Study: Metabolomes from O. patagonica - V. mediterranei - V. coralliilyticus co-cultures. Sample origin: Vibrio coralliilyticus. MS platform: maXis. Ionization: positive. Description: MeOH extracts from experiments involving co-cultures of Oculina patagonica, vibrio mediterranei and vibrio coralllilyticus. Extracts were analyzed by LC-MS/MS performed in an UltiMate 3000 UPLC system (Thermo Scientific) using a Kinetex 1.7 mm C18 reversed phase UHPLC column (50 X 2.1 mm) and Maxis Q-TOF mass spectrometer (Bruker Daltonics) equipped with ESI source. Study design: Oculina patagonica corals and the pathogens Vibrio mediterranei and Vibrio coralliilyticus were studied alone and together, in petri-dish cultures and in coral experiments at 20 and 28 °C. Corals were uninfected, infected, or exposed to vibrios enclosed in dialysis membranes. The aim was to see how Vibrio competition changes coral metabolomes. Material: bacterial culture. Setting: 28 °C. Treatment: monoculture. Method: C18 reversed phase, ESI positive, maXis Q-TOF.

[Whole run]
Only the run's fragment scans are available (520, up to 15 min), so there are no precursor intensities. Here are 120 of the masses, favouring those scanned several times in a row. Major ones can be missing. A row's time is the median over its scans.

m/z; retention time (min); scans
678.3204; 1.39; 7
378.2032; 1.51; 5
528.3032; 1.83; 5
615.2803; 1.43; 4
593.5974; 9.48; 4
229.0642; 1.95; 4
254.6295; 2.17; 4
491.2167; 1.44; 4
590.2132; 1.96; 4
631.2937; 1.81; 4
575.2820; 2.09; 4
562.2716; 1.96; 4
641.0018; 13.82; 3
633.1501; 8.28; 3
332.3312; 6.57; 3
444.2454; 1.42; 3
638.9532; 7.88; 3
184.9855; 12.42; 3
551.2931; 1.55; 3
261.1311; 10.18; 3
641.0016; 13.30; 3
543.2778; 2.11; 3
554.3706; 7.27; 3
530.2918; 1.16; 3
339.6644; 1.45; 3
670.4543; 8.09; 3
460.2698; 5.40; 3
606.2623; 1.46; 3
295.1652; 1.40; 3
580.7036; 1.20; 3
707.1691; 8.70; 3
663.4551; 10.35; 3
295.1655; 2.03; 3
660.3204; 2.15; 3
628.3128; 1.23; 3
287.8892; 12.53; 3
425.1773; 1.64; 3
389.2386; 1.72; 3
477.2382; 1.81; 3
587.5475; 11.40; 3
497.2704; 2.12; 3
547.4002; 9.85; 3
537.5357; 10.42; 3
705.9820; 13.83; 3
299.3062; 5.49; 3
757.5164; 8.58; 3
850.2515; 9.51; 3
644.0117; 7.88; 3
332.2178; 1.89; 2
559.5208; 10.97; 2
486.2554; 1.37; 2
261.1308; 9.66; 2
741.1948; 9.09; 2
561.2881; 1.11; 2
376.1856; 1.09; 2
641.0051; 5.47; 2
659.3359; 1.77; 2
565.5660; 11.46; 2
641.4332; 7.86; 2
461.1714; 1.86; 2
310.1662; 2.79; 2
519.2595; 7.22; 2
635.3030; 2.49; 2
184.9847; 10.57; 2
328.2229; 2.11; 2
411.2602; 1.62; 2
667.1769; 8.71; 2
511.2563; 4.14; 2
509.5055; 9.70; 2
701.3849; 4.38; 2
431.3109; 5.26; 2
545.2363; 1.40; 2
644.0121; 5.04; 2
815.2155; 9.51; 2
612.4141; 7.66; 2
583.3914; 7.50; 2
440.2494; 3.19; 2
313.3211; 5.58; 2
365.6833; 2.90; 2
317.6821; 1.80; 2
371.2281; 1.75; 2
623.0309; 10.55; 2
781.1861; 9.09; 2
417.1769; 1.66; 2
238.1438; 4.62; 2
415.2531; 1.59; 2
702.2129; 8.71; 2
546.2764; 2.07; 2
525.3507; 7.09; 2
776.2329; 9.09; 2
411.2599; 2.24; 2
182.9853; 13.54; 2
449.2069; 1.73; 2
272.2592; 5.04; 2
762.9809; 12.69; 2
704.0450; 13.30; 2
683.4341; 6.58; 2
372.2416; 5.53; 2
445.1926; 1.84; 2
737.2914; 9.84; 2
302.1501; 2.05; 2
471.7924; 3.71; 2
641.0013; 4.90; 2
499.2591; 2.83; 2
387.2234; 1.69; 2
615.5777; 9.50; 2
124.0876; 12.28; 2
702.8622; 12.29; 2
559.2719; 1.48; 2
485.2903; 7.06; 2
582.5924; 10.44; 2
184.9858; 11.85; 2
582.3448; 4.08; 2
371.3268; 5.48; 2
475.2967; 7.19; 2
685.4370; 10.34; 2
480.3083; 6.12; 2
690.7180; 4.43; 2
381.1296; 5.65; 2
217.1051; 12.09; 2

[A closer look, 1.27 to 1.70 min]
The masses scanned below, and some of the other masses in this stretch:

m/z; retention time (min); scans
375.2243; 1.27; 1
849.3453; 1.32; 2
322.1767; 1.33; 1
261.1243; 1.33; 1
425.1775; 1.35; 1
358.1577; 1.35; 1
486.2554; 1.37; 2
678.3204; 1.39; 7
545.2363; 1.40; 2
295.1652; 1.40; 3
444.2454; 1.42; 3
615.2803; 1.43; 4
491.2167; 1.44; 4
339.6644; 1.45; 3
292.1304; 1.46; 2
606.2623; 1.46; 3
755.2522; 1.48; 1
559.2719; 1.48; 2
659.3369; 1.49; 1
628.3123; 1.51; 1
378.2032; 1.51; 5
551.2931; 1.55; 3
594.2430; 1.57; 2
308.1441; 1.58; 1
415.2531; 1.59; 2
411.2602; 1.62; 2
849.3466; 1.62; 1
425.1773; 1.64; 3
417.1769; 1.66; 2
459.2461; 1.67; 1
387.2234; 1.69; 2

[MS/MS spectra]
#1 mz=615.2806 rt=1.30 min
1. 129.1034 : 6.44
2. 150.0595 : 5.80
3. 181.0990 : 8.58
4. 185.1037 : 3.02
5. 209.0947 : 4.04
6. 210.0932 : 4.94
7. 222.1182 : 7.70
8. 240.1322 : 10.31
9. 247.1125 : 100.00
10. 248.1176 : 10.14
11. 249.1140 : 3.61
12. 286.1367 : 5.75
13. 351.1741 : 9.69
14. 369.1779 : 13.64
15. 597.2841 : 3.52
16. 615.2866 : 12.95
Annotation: C26H43N6O9S+; most likely C26H42N6O9S as [M+H]+. No structure assigned.
Fragment ions: 129.1034 C6H13N2O+; 150.0595 C5H12NO2S+; 615.2866 C26H43N6O9S+ (precursor)
Structure candidates for C26H42N6O9S [M+H]+, most likely first: CSCCC(NC(=O)C1CCCN1C(=O)C(CCC(=O)O)NC(=O)C(CCCCN)NC(=O)C1CCC(=O)N1)C(=O)O (in silico) (20%); not listed (80%)

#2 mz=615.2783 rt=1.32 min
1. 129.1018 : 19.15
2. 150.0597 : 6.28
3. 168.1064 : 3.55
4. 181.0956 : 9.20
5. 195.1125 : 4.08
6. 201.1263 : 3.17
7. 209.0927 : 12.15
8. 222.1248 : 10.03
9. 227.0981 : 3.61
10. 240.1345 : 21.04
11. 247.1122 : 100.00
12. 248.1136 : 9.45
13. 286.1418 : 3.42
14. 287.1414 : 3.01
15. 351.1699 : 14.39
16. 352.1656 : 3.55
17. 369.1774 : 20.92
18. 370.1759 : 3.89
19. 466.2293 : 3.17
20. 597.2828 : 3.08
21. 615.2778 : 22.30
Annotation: C26H43N6O9S+; most likely C26H42N6O9S as [M+H]+. No structure assigned.
Fragment ions: 129.1018 C6H13N2O+; 150.0597 C5H12NO2S+; 195.1125 C10H15N2O2+; 209.0927 C10H13N2O3+; 222.1248 C11H16N3O2+; 240.1345 C11H18N3O3+; 351.1699 C13H27N4O5S+; 615.2778 C26H43N6O9S+ (precursor)
Structure candidates for C26H42N6O9S [M+H]+, most likely first: CSCCC(NC(=O)C1CCCN1C(=O)C(CCC(=O)O)NC(=O)C(CCCCN)NC(=O)C1CCC(=O)N1)C(=O)O (in silico) (23%); not listed (77%)

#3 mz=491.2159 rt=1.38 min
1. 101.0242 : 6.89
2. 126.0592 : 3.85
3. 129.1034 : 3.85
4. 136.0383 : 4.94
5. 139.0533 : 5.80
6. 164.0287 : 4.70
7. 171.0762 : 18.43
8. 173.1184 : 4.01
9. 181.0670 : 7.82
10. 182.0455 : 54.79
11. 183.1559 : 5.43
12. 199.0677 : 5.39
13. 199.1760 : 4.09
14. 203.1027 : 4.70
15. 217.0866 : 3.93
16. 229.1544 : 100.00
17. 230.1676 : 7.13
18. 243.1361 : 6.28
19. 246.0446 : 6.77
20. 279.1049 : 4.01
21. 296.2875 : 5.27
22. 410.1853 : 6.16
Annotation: C20H35N4O8S+; most likely C20H34N4O8S as [M+H]+. No structure assigned. Likely class: Polypeptides.
Fragment ions: 101.0242 C4H5O3+; 164.0287 C7H6N3S+; 171.0762 C7H11N2O3+; 173.1184 C9H17O3+; 182.0455 C8H8NO4+; 203.1027 C8H15N2O4+; 229.1544 C11H21N2O3+; 230.1676 C11H24N3S+; 246.0446 C9H12NO5S+; 279.1049 C15H19O3S+; 410.1853 C17H32NO8S+ loss of C3H3N3

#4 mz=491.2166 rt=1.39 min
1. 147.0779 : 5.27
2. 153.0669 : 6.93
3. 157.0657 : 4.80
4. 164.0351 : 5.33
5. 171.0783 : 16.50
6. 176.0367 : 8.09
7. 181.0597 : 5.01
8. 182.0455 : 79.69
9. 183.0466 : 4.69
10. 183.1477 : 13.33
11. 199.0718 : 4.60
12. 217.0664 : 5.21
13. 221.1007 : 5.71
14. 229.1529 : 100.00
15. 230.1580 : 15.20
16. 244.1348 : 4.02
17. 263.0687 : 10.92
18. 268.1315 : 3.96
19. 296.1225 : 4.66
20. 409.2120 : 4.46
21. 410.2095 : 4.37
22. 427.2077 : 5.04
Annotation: C20H35N4O8S+; most likely C20H34N4O8S as [M+H]+. No structure assigned.

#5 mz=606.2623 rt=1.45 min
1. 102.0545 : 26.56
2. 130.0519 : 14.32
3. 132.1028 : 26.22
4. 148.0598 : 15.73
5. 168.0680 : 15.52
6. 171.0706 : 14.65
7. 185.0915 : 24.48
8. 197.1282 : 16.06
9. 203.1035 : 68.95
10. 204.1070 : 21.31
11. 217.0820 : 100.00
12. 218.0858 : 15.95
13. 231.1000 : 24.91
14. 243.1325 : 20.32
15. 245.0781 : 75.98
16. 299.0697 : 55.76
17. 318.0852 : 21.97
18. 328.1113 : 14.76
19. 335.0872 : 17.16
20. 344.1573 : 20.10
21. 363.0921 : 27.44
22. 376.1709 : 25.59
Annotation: C24H40N5O13+; most likely C24H39N5O13 as [M+H]+. No structure assigned. This scan alone may not settle the call.
Fragment ions: 102.0545 C4H8NO2+; 132.1028 C6H14NO2+; 148.0598 C5H10NO4+; 185.0915 C8H13N2O3+; 197.1282 C10H17N2O2+; 203.1035 C8H15N2O4+; 217.0820 C8H13N2O5+; 245.0781 C9H13N2O6+; 299.0697 C20H11O3+; 328.1113 C8H18N5O9+; 363.0921 C14H19O11+

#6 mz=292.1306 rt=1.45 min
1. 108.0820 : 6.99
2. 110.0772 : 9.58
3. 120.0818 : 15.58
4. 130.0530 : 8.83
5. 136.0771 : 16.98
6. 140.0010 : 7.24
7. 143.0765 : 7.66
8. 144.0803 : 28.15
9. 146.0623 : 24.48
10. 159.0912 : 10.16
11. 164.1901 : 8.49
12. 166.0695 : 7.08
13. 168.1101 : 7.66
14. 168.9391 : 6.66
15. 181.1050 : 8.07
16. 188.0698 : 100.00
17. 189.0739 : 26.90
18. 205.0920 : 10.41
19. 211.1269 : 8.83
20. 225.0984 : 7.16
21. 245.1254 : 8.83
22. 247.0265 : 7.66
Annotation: Tentative composition C14H18N3O4+. This scan alone may not settle the call.
Fragment ions: 108.0820 C7H10N+; 120.0818 C8H10N+; 136.0771 C8H10NO+; 144.0803 C10H10N+; 159.0912 C10H11N2+; 188.0698 C11H10NO2+
Structure candidates for C14H17N3O4 [M+H]+, most likely first: NC(CO)C(=O)NC(Cc1c[nH]c2ccccc12)C(=O)O (27%); not listed (73%)

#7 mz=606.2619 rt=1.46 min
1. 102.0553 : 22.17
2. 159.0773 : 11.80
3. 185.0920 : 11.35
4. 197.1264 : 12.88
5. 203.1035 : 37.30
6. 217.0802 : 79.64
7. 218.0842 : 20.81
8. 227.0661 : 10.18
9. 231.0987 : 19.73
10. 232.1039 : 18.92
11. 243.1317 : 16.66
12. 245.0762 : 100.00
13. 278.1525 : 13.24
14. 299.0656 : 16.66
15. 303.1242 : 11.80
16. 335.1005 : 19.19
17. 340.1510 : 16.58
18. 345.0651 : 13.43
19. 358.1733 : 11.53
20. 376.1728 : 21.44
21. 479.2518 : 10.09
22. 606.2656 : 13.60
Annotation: C24H40N5O13+; most likely C24H39N5O13 as [M+H]+. No structure assigned. This scan alone may not settle the call.
Fragment ions: 102.0553 C4H8NO2+; 159.0773 C6H11N2O3+; 185.0920 C8H13N2O3+; 203.1035 C8H15N2O4+; 227.0661 C9H11N2O5+; 231.0987 C9H15N2O5+; 232.1039 C7H14N5O4+; 243.1317 C6H19N4O6+; 245.0762 C9H13N2O6+; 299.0656 C15H11N2O5+; 340.1510 C15H22N3O6+; 606.2656 C24H40N5O13+ (precursor)

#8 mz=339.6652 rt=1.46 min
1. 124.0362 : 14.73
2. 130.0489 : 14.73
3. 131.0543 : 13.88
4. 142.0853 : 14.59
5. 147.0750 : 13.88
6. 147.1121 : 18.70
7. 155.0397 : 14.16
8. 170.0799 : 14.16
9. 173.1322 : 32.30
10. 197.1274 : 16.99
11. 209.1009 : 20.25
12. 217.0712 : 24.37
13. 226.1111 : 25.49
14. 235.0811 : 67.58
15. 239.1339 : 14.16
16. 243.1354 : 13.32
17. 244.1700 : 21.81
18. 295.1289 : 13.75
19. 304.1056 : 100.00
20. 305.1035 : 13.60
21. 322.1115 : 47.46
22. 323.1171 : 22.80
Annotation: No confident match or formula.

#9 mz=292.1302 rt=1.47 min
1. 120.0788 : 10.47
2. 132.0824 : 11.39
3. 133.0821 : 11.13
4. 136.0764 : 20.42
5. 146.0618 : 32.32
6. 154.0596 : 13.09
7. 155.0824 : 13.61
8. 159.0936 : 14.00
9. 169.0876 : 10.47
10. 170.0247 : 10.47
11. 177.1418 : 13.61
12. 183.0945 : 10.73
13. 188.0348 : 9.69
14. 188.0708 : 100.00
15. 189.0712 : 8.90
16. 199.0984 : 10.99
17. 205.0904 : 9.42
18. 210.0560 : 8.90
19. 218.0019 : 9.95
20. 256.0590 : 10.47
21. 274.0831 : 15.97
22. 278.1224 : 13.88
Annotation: Tentative composition C14H18N3O4+. This scan alone may not settle the call.
Fragment ions: 136.0764 C8H10NO+; 155.0824 C7H11N2O2+; 188.0348 C10H6NO3+; 188.0708 C11H10NO2+; 210.0560 C13H8NO2+

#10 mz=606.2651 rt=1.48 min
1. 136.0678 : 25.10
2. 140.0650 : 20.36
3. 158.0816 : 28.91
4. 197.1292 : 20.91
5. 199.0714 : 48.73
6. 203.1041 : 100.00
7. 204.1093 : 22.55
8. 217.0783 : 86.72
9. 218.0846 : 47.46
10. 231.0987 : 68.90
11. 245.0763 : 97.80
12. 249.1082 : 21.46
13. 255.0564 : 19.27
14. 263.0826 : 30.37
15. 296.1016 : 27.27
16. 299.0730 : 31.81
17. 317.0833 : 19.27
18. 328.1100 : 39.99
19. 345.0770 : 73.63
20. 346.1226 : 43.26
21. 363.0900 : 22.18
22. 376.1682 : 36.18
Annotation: C24H40N5O13+; most likely C24H39N5O13 as [M+H]+. No structure assigned. This scan alone may not settle the call.
Fragment ions: 158.0816 C7H12NO3+; 197.1292 C10H17N2O2+; 199.0714 C8H11N2O4+; 203.1041 C8H15N2O4+; 231.0987 C9H15N2O5+; 245.0763 C9H13N2O6+; 249.1082 C9H17N2O6+; 345.0770 C9H17N2O12+; 376.1682 C10H26N5O10+

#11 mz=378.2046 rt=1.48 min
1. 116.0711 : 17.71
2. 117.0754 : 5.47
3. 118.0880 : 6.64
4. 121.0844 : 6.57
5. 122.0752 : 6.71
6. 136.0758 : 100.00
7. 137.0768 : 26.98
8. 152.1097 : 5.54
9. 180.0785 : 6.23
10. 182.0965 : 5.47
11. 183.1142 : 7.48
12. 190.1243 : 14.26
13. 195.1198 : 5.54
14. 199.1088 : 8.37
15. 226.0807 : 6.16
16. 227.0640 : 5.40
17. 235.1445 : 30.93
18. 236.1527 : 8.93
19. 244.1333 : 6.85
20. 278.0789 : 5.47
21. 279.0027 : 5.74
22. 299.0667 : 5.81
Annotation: [M+H]+ of C19H27N3O5; probably Tyr-Val-Pro, CC(C)C(NC(=O)C(N)Cc1ccc(O)cc1)C(=O)N1CCCC1C(=O)O or a near isomer. This scan alone may not settle the call.
Fragment ions: 116.0711 C5H10NO2+; 136.0758 C8H10NO+; 182.0965 C13H12N+; 183.1142 C9H15N2O2+; 190.1243 C12H16NO+; 199.1088 C9H15N2O3+; 226.0807 C9H12N3O4+; 235.1445 C13H19N2O2+; 244.1333 C15H18NO2+; 278.0789 C12H12N3O5+

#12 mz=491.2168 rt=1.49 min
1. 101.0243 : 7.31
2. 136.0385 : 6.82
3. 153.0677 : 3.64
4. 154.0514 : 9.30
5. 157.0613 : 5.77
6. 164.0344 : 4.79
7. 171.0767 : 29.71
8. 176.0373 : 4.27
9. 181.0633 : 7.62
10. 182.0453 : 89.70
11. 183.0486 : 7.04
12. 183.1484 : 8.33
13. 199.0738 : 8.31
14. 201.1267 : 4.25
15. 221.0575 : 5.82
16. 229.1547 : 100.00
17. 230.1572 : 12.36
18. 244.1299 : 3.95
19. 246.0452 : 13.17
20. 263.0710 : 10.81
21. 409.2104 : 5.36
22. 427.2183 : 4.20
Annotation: C20H35N4O8S+; most likely C20H34N4O8S as [M+H]+. No structure assigned.
Fragment ions: 101.0243 C4H5O3+; 136.0385 C7H6NO2+; 154.0514 C7H8NO3+; 157.0613 C6H9N2O3+; 164.0344 C8H6NO3+; 171.0767 C7H11N2O3+; 176.0373 C6H10NO3S+; 181.0633 C5H13N2O3S+; 182.0453 C8H8NO4+; 183.1484 C10H19N2O+; 201.1267 C14H17O+; 229.1547 C11H21N2O3+; 246.0452 C9H12NO5S+; 427.2183 C19H31N4O7+ loss of CH4OS

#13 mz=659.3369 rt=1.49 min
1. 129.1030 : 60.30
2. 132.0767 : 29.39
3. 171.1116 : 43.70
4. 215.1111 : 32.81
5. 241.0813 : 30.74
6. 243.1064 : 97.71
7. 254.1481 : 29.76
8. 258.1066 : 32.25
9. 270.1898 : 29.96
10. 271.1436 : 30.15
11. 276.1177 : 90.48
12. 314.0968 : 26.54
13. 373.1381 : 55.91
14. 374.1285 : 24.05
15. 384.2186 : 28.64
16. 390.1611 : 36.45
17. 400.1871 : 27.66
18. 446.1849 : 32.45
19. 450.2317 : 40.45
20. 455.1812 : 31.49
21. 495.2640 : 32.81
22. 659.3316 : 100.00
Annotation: C27H47N8O11+; most likely C27H46N8O11 as [M+H]+. No structure assigned. This scan alone may not settle the call.
Fragment ions: 129.1030 C6H13N2O+; 132.0767 C4H10N3O2+; 270.1898 C7H24N7O4+; 373.1381 C14H21N4O8+; 659.3316 C27H47N8O11+ (precursor)
Structure candidates for C27H46N8O11 [M+H]+, most likely first: CCC(C)C(N)C(=O)NCC(=O)NC(C(=O)NC(CC(N)=O)C(=O)NC(CCC(N)=O)C(=O)NC(CCC(=O)O)C(=O)O)C(C)C (in silico) (12%); not listed (88%)

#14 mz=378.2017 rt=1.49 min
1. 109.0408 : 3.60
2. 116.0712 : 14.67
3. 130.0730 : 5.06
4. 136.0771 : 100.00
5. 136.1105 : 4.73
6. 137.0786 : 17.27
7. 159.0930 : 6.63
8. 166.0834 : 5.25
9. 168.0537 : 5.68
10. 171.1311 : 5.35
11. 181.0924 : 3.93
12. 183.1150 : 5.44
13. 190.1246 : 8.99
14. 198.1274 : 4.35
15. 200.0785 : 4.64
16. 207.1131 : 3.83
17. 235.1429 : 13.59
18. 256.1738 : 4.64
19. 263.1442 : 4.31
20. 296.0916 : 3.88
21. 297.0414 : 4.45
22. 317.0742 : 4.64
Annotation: [M+H]+ of C19H27N3O5; probably Tyr-Val-Pro, CC(C)C(NC(=O)C(N)Cc1ccc(O)cc1)C(=O)N1CCCC1C(=O)O or a near isomer. This scan alone may not settle the call.
Fragment ions: 116.0712 C5H10NO2+; 136.0771 C8H10NO+; 159.0930 C10H11N2+; 166.0834 C4H12N3O4+; 198.1274 C14H16N+; 235.1429 C13H19N2O2+

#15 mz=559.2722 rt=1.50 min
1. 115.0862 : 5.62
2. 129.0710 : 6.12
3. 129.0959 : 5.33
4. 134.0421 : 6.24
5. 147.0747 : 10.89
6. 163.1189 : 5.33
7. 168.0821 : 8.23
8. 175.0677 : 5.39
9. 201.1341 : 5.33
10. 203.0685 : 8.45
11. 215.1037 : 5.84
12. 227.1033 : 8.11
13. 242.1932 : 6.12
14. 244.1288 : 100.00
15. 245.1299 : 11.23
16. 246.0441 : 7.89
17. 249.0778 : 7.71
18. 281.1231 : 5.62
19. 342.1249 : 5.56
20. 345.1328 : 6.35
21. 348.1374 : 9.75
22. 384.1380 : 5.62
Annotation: Small ions: 129.0710 C10H9+, 115.0862 C5H11N2O+.

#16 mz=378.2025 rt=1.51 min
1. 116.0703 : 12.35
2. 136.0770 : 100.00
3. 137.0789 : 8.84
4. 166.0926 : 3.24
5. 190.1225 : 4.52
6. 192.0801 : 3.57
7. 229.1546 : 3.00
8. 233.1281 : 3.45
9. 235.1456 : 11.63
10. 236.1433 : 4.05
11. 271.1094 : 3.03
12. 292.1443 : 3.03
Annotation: [M+H]+ of C19H27N3O5; probably Tyr-Val-Pro, CC(C)C(NC(=O)C(N)Cc1ccc(O)cc1)C(=O)N1CCCC1C(=O)O or a near isomer.
Fragment ions: 116.0703 C5H10NO2+; 136.0770 C8H10NO+; 190.1225 C12H16NO+; 235.1456 C13H19N2O2+; 236.1433 C17H18N+

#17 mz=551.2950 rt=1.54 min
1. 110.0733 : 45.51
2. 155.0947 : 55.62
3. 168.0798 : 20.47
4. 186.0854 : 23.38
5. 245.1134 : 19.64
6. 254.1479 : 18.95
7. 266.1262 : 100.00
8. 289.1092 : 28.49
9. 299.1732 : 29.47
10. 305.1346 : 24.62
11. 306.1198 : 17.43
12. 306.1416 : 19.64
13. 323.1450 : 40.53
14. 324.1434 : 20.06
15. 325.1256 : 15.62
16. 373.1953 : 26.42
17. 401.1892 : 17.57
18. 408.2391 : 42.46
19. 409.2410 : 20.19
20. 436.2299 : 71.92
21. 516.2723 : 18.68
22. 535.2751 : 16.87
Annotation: C24H39N8O7+; most likely C24H38N8O7 as [M+H]+. No structure assigned. Likely class: Polypeptides. This scan alone may not settle the call.
Fragment ions: 168.0798 C12H10N+; 266.1262 C11H16N5O3+; 306.1198 C13H16N5O4+; 306.1416 C10H20N5O6+; 325.1256 C12H17N6O5+; 401.1892 C14H25N8O6+
Structure candidates for C24H38N8O7 [M+H]+, most likely first: CCC(C)C(NC(=O)CNC(=O)C(CCC(N)=O)NC(=O)C(N)Cc1cnc[nH]1)C(=O)N1CCCC1C(=O)O (in silico) (6%); CC(C)CC(NC(=O)CNC(=O)C(CCC(N)=O)NC(=O)C(N)Cc1cnc[nH]1)C(=O)N1CCCC1C(=O)O (in silico) (4%); not listed (90%)

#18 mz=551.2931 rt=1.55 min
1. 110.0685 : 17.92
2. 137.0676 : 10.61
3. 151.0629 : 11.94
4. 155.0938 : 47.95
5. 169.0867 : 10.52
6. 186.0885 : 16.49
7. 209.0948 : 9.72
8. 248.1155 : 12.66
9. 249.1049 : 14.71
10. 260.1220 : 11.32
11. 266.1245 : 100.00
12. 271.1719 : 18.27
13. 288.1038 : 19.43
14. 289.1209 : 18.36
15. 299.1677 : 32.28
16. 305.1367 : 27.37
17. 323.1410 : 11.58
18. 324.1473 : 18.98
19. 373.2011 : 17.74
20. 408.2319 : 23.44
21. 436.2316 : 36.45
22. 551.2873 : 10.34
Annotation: C24H39N8O7+; most likely C24H38N8O7 as [M+H]+. No structure assigned. Likely class: Polypeptides. This scan alone may not settle the call.
Fragment ions: 155.0938 C6H11N4O+; 169.0867 C9H13O3+; 186.0885 C7H12N3O3+; 248.1155 C11H14N5O2+; 260.1220 C5H18N5O7+; 271.1719 C7H23N6O5+; 299.1677 C8H23N6O6+; 323.1410 C8H19N8O6+
Structure candidates for C24H38N8O7 [M+H]+, most likely first: CCC(C)C(NC(=O)CNC(=O)C(CCC(N)=O)NC(=O)C(N)Cc1cnc[nH]1)C(=O)N1CCCC1C(=O)O (in silico) (6%); CC(C)CC(NC(=O)CNC(=O)C(CCC(N)=O)NC(=O)C(N)Cc1cnc[nH]1)C(=O)N1CCCC1C(=O)O (in silico) (4%); not listed (90%)

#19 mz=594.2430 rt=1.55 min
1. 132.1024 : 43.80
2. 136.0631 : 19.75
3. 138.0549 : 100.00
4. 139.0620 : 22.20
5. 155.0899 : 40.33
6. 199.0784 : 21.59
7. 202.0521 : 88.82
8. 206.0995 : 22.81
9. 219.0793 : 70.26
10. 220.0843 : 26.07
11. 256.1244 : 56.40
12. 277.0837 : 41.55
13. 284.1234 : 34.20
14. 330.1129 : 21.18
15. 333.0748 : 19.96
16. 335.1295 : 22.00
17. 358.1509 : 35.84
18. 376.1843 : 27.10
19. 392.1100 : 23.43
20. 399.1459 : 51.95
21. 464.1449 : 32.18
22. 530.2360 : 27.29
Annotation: C23H40N5O11S+; most likely C23H39N5O11S as [M+H]+. No structure assigned. This scan alone may not settle the call.
Fragment ions: 132.1024 C6H14NO2+; 138.0549 C7H8NO2+; 139.0620 C5H7N4O+; 155.0899 C9H15S+; 199.0784 C10H15O2S+; 206.0995 C12H16NS+; 333.0748 C12H17N2O7S+; 464.1449 C16H26N5O9S+

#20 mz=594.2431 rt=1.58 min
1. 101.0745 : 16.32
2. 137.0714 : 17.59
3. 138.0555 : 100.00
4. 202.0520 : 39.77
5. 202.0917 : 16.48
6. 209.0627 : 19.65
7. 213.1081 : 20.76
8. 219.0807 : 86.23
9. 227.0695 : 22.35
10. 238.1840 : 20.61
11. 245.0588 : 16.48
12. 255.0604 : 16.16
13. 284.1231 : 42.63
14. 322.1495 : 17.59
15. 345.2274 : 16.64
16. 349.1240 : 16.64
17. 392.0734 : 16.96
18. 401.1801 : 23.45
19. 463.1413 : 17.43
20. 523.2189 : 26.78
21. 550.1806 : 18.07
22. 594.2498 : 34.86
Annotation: C23H40N5O11S+; most likely C23H39N5O11S as [M+H]+. No structure assigned. This scan alone may not settle the call.
Fragment ions: 137.0714 C7H9N2O+; 138.0555 C7H8NO2+; 209.0627 C11H13O2S+; 213.1081 C6H17N2O6+; 349.1240 C13H21N2O9+; 550.1806 C20H32N5O11S+ loss of C3H8; 594.2498 C23H40N5O11S+ (precursor)

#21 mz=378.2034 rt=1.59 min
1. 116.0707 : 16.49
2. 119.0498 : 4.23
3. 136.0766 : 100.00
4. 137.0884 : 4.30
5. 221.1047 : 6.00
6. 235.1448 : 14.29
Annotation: [M+H]+ of C19H27N3O5; probably Tyr-Val-Pro, CC(C)C(NC(=O)C(N)Cc1ccc(O)cc1)C(=O)N1CCCC1C(=O)O or a near isomer.
Fragment ions: 116.0707 C5H10NO2+; 119.0498 C8H7O+; 136.0766 C8H10NO+; 235.1448 C13H19N2O2+

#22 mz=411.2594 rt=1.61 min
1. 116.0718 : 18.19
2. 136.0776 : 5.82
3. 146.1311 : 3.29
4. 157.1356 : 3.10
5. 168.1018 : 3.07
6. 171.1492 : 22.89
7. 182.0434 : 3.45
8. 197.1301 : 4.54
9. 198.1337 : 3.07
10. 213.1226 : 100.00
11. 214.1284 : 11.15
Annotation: Tentatively CC(C)C(N)C(=O)NC(C(=O)N1CCCC1C(=O)N1CCCC1C(=O)O)C(C)C or a related isomer (C20H34N4O5, [M+H]+).
Fragment ions: 116.0718 C5H10NO2+; 171.1492 C9H19N2O+; 197.1301 C10H17N2O2+; 213.1226 C10H17N2O3+

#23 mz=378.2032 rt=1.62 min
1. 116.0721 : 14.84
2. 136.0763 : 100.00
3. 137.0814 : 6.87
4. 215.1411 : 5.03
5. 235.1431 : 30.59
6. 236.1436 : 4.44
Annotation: [M+H]+ of C19H27N3O5; probably Tyr-Val-Pro, CC(C)C(NC(=O)C(N)Cc1ccc(O)cc1)C(=O)N1CCCC1C(=O)O or a near isomer.
Fragment ions: 136.0763 C8H10NO+; 235.1431 C13H19N2O2+

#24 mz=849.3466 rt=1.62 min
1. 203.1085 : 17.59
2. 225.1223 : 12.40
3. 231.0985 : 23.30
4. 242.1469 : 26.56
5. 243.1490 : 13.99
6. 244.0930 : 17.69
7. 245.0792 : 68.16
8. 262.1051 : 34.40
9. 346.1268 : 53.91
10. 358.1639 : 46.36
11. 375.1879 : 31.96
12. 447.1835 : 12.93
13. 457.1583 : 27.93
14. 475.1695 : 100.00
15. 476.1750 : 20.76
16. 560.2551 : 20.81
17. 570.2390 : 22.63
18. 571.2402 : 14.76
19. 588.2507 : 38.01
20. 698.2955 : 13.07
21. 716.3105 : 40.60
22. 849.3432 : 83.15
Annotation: Tentative composition C33H53N8O18+.
Fragment ions: 203.1085 C13H15O2+; 242.1469 C6H20N5O5+; 243.1490 C15H19N2O+; 849.3432 C33H53N8O18+ (precursor)

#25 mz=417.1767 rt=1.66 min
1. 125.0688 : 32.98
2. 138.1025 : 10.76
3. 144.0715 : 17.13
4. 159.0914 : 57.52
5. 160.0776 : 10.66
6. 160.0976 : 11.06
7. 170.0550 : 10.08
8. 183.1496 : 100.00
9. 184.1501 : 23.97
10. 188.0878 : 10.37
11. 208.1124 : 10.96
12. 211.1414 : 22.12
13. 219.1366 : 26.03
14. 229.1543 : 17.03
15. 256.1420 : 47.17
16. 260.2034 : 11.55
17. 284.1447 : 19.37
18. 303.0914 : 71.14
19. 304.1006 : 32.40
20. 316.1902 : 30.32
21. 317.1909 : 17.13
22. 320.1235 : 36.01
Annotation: [M+H]+ of C20H24N4O6; probably O=C(O)CC(NC(=O)C(Cc1c[nH]c2ccccc12)NC(=O)C1CCCN1)C(=O)O or a near isomer. This scan alone may not settle the call.
Fragment ions: 138.1025 C7H12N3+; 159.0914 C10H11N2+; 170.0550 C6H8N3O3+; 183.1496 C10H19N2O+; 208.1124 C15H14N+; 320.1235 C15H18N3O5+ loss of C5H7NO

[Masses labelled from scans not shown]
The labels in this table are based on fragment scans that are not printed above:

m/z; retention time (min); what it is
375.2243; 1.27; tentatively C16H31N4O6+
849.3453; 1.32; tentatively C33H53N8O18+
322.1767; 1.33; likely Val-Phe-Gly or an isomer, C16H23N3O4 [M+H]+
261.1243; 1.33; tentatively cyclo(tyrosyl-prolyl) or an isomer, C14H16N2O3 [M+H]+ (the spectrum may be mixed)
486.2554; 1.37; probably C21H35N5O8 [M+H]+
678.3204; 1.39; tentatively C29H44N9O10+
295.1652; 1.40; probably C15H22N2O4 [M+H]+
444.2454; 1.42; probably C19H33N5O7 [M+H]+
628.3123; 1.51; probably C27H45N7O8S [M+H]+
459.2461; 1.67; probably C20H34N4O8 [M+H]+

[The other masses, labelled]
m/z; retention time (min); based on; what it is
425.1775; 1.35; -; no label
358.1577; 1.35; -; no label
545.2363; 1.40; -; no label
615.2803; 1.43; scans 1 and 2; probably C26H42N6O9S [M+H]+
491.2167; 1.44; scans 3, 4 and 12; probably C20H34N4O8S [M+H]+
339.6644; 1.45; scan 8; no label
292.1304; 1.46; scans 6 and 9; tentatively C14H18N3O4+
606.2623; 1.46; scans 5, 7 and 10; probably C24H39N5O13 [M+H]+
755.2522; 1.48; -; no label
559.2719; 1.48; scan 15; no label
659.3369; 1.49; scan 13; probably C27H46N8O11 [M+H]+
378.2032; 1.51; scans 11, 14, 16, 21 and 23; likely Tyr-Val-Pro or an isomer, C19H27N3O5 [M+H]+
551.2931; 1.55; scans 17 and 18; probably C24H38N8O7 [M+H]+
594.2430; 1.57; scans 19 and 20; probably C23H39N5O11S [M+H]+
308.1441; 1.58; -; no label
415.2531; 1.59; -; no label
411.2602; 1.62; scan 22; tentatively CC(C)C(N)C(=O)NC(C(=O)N1CCCC1C(=O)N1CCCC1C(=O)O)C(C)C or an isomer, C20H34N4O5 [M+H]+
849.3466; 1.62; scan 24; tentatively C33H53N8O18+
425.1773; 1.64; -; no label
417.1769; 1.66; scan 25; likely O=C(O)CC(NC(=O)C(Cc1c[nH]c2ccccc12)NC(=O)C1CCCN1)C(=O)O or an isomer, C20H24N4O6 [M+H]+
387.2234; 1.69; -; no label